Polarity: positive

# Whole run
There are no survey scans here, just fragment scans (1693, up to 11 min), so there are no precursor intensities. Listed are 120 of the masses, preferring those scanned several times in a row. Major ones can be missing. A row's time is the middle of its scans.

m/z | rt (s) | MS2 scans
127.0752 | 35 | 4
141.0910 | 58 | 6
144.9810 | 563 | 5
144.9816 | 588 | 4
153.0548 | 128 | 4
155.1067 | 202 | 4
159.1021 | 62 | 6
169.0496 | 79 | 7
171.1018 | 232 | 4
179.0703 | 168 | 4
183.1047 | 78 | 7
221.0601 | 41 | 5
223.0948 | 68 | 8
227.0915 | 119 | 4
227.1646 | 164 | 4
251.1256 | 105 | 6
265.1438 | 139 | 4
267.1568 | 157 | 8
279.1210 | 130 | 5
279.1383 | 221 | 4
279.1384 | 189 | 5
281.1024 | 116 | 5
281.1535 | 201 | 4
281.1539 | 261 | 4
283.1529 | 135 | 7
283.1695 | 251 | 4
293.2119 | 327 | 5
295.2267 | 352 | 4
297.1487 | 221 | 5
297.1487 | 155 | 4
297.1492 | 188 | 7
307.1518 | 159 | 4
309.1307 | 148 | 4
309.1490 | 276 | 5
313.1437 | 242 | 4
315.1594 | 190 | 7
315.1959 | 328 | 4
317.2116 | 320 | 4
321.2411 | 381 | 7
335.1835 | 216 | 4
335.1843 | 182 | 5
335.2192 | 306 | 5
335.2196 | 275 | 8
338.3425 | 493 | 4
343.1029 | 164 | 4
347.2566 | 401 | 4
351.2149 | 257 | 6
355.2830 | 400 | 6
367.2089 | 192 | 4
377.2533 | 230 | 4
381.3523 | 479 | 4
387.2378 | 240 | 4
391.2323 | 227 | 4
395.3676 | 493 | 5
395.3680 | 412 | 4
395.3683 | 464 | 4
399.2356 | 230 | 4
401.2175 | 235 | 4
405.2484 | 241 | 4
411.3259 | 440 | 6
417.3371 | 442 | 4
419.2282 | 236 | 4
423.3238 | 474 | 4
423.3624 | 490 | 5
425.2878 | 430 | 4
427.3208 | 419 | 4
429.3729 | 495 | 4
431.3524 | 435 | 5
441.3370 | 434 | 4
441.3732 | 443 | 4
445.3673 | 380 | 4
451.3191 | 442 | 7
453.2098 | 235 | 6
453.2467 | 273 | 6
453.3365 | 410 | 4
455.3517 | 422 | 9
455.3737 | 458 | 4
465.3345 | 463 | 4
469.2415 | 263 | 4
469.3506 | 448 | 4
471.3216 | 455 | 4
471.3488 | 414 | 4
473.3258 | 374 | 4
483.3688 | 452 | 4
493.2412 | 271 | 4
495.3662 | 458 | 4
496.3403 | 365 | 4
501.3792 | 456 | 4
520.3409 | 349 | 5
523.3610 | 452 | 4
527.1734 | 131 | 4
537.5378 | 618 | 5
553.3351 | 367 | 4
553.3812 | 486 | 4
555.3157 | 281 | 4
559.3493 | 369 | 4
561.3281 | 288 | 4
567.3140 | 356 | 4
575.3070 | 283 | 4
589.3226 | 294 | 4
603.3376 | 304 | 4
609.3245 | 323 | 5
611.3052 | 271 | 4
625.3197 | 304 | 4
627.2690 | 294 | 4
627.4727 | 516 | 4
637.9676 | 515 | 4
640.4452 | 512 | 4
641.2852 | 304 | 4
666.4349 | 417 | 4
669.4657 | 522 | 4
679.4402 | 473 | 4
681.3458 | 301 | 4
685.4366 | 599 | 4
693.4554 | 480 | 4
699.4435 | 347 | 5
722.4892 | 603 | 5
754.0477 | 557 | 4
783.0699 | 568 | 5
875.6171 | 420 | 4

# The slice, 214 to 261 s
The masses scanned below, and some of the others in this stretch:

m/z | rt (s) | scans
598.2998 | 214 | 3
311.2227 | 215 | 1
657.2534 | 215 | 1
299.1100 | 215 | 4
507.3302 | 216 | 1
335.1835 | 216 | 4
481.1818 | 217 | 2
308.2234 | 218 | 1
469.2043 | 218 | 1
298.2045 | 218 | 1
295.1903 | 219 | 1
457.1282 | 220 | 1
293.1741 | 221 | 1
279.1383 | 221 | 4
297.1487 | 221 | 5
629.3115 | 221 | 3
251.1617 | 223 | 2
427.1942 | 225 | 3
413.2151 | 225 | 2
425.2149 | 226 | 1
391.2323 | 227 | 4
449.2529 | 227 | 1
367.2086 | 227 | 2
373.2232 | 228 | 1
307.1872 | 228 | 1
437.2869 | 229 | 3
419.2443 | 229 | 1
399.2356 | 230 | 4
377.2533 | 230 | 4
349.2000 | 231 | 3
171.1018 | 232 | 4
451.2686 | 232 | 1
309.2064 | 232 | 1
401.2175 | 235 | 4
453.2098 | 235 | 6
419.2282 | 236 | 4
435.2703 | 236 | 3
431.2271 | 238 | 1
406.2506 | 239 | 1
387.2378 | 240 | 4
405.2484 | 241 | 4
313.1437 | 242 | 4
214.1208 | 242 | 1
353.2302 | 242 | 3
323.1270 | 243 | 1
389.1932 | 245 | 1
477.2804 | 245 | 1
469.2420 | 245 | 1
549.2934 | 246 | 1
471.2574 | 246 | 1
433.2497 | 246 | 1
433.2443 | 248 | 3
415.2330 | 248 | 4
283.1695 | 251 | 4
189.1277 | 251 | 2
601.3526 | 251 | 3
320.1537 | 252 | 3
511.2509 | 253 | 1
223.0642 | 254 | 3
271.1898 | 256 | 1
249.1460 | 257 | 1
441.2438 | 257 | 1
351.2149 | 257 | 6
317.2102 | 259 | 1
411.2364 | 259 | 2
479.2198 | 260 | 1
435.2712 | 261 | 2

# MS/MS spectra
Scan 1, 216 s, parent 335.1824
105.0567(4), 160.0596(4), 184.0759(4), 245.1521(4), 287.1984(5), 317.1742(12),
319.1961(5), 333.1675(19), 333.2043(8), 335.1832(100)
Best ion formula, uncertain: C17H28NaO5+. A better scan would help confirm this.

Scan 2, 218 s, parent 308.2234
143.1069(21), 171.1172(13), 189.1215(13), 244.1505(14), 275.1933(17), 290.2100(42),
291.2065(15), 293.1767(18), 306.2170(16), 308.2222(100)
Ion formula C18H30NO3+; adduct and structure open. A better scan would help confirm this.

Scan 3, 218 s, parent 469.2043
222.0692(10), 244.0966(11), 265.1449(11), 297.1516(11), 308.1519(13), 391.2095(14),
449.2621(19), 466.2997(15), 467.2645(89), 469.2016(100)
No confident match or formula.

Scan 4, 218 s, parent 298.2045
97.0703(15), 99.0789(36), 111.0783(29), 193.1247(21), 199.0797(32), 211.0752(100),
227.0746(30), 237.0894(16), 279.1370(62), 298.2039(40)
Not annotated.

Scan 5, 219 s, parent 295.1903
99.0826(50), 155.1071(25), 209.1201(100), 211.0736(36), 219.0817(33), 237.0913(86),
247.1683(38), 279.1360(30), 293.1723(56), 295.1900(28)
Best ion formula, uncertain: C17H27O4+. Much of the strong signal is not assigned to this ion.

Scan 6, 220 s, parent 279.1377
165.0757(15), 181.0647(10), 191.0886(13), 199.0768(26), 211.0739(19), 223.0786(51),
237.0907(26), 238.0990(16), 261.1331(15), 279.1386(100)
Best ion formula, uncertain: C19H19O2+.

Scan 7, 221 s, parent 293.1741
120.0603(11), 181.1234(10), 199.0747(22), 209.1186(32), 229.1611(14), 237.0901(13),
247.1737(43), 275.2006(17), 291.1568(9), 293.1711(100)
No confident match or formula.

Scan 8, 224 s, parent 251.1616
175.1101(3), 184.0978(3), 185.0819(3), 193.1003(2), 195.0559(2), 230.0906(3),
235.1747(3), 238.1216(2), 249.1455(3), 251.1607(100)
Best ion formula, uncertain: C13H24NaO3+. A better scan would help confirm this.

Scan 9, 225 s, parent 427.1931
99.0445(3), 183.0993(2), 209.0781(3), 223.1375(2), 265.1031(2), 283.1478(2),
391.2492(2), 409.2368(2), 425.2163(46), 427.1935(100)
Ion formula C19H32NaO9+; adduct and structure open. Another ion of the same compound would help confirm this.

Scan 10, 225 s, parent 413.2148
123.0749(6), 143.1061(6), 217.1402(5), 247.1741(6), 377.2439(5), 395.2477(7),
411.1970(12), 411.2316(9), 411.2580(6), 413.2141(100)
Best ion formula, uncertain: C21H33O8+. A better scan would help confirm this.

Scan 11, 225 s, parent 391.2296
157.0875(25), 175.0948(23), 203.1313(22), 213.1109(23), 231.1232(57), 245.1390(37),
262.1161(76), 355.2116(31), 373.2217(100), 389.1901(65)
Best ion formula, uncertain: C20H33F2O5+.

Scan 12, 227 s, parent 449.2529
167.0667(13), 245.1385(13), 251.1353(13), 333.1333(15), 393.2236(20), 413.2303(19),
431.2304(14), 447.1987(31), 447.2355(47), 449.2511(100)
Best ion formula, uncertain: C25H37O7+.

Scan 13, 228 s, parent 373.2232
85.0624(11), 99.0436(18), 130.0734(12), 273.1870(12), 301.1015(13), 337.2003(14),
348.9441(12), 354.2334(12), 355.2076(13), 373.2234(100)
Best ion formula, uncertain: C19H33O7+. A better scan would help confirm this.

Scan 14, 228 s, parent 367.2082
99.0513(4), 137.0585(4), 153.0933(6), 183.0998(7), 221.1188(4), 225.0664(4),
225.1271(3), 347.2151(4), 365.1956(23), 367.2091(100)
Best ion formula, uncertain: C18H32NaO6+. A better scan would help confirm this.

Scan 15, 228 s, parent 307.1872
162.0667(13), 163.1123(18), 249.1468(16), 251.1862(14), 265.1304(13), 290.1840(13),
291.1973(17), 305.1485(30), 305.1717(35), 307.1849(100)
Unassigned.

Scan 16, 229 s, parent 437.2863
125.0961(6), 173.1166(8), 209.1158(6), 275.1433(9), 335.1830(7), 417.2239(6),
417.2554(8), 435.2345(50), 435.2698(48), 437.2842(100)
By mass alone: 125.0961 C8H13O+.

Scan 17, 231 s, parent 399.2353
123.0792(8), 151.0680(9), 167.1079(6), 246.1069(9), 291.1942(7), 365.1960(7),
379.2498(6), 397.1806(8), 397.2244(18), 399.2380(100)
Not annotated.

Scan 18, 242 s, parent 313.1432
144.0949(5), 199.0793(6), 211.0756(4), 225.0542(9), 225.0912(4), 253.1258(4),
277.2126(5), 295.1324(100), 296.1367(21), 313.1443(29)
Likely formula C19H20O4 ([M+H]+, ion C19H21O4+). A better scan would help confirm this.
Peaks: 313.1443 precursor; 295.1324 C19H19O3+ (loss of H2O); 225.0542 C14H9O3+ (loss of C5H12O); 211.0756 C14H11O2+

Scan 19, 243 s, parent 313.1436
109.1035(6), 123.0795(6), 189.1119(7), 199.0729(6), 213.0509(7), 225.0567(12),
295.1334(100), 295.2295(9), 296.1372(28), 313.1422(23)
Likely formula C19H20O4 ([M+H]+, ion C19H21O4+).
Peaks: 313.1422 precursor; 295.1334 C19H19O3+ (loss of H2O); 123.0795 C8H11O+

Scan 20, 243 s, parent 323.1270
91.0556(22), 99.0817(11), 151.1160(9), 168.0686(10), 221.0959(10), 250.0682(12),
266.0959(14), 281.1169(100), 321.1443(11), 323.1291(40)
Likely formula C20H18O4 ([M+H]+, ion C20H19O4+). A better scan would help confirm this.
Peaks: 323.1291 precursor; 281.1169 C18H17O3+ (loss of C2H2O); 221.0959 C16H13O+

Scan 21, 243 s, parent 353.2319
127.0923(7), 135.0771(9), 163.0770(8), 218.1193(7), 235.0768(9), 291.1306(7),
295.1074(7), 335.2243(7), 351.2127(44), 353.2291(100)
Unassigned.

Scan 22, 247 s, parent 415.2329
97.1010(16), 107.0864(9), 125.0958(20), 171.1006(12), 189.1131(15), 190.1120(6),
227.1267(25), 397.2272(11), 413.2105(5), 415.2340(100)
Ion formula C21H35O8+; adduct and structure open. Another ion of the same compound would help confirm this.

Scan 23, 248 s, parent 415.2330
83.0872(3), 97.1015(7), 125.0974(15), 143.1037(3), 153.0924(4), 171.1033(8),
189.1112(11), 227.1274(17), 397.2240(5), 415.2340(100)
Best ion formula, uncertain: C21H35O8+. Another ion of the same compound would help confirm this.

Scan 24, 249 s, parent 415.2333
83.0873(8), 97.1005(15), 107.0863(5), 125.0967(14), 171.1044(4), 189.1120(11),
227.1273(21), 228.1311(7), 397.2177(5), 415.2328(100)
Best ion formula, uncertain: C21H35O8+. A better scan would help confirm this.
Peaks: 415.2328 precursor; 227.1273 C12H19O4+; 189.1120 C9H17O4+; 125.0967 C8H13O+; 107.0863 C8H11+; 97.1005 C7H13+

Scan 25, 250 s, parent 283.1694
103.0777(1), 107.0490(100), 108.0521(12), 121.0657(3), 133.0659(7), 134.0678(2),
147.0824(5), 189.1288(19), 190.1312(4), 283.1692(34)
Ion formula C19H23O2+; adduct and structure open. A better scan would help confirm this.
Peaks: 283.1692 precursor; 107.0490 C7H7O+

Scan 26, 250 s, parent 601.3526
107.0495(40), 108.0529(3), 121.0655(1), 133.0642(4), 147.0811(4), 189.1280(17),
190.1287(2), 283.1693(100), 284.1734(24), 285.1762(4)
Best ion formula, uncertain: C38H49O6+.
Peaks: 283.1693 C19H23O2+; 189.1280 C13H17O+; 147.0811 C10H11O+; 107.0495 C7H7O+

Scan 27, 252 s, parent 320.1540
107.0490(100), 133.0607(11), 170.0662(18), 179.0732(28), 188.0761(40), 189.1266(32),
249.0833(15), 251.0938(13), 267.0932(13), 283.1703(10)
By mass alone: 107.0490 C7H7O+.

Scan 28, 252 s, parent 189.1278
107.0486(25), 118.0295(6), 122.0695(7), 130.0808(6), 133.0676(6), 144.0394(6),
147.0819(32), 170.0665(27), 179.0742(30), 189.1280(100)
Best ion formula, uncertain: C13H17O+. May be an in-source fragment.

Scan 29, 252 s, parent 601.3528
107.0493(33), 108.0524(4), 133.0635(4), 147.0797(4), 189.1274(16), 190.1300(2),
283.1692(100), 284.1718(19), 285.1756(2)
Best ion formula, uncertain: C38H49O6+.
Peaks: 283.1692 C19H23O2+; 189.1274 C13H17O+; 107.0493 C7H7O+

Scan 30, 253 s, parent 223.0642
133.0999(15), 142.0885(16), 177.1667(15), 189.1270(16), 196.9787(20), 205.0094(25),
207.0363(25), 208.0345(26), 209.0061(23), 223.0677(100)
Likely siloxane background ion. A better scan would help confirm this.

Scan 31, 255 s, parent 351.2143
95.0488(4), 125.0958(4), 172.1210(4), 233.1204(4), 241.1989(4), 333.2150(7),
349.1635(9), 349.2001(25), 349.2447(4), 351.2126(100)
Best ion formula, uncertain: C18H32NaO5+. A better scan would help confirm this.

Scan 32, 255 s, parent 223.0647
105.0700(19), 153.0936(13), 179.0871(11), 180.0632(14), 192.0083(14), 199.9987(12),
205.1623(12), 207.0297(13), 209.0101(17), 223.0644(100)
Likely siloxane background ion. A better scan would help confirm this.

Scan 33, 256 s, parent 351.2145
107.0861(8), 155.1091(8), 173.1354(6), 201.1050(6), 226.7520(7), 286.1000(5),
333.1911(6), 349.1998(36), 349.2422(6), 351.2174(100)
By mass alone: 107.0861 C8H11+.

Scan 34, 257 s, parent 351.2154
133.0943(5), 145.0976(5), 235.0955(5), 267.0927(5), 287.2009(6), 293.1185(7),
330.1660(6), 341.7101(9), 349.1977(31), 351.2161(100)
Best ion formula, uncertain: C20H31O5+. A better scan would help confirm this.

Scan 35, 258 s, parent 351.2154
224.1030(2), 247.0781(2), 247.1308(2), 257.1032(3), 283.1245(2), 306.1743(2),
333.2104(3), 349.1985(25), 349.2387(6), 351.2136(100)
Unassigned.

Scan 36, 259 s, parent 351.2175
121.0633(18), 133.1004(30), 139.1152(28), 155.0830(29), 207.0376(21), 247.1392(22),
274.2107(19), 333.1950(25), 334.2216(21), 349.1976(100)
By mass alone: 133.1004 C10H13+.

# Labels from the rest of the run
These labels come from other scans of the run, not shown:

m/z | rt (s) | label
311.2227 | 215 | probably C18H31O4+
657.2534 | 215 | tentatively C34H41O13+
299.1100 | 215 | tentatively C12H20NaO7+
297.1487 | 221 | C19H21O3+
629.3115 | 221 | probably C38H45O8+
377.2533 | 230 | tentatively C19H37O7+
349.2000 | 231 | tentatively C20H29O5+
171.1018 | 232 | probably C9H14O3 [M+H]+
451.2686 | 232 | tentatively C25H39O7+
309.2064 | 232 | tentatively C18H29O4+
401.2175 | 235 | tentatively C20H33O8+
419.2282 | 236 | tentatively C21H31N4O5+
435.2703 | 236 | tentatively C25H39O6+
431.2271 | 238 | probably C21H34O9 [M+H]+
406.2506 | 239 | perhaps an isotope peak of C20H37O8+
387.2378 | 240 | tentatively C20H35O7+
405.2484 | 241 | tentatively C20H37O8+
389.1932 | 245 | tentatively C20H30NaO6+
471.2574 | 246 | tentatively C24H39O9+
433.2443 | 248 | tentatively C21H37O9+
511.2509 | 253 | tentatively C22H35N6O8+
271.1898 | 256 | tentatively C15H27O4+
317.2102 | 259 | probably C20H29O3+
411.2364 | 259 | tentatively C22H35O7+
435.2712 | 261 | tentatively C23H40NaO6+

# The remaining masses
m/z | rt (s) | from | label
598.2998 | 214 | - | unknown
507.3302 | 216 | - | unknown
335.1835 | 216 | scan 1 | tentatively C17H28NaO5+
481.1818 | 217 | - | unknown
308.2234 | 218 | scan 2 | probably C18H30NO3+
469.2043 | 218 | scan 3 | unknown
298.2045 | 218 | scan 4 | unknown
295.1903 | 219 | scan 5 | tentatively C17H27O4+ (the spectrum may be mixed)
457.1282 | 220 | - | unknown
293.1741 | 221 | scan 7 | unknown
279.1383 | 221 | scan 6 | tentatively C19H19O2+
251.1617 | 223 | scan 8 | tentatively C13H24NaO3+
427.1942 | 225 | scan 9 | probably C19H32NaO9+
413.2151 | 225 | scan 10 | tentatively C21H33O8+
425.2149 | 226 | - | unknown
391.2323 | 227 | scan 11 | tentatively C20H33F2O5+
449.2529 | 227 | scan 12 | tentatively C25H37O7+
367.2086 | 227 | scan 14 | tentatively C18H32NaO6+
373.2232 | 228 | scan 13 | tentatively C19H33O7+
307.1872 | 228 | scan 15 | unknown
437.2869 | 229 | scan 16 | unknown
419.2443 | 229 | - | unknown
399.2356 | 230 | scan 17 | unknown
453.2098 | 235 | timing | probably [M+Na]+ of the molecule that gives 431.2271 (C21H34O9)
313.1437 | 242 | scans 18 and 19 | probably C19H20O4 [M+H]+
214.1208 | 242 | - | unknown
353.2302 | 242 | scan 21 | unknown
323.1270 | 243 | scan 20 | probably C20H18O4 [M+H]+
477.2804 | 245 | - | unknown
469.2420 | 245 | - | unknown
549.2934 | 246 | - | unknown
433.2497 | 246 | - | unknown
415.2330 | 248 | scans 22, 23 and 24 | probably C21H35O8+
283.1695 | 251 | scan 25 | probably C19H23O2+
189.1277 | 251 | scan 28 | tentatively C13H17O+
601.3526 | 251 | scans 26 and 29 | tentatively C38H49O6+
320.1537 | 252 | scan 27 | unknown
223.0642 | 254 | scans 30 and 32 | probably a siloxane background ion
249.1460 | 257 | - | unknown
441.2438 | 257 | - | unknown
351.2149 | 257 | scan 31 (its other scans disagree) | tentatively C18H32NaO5+
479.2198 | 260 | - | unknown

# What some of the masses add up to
- At 238 s, 2 masses probably come from one molecule, C21H34O9: 431.2271 [M+H]+ and 453.2098 [M+Na]+.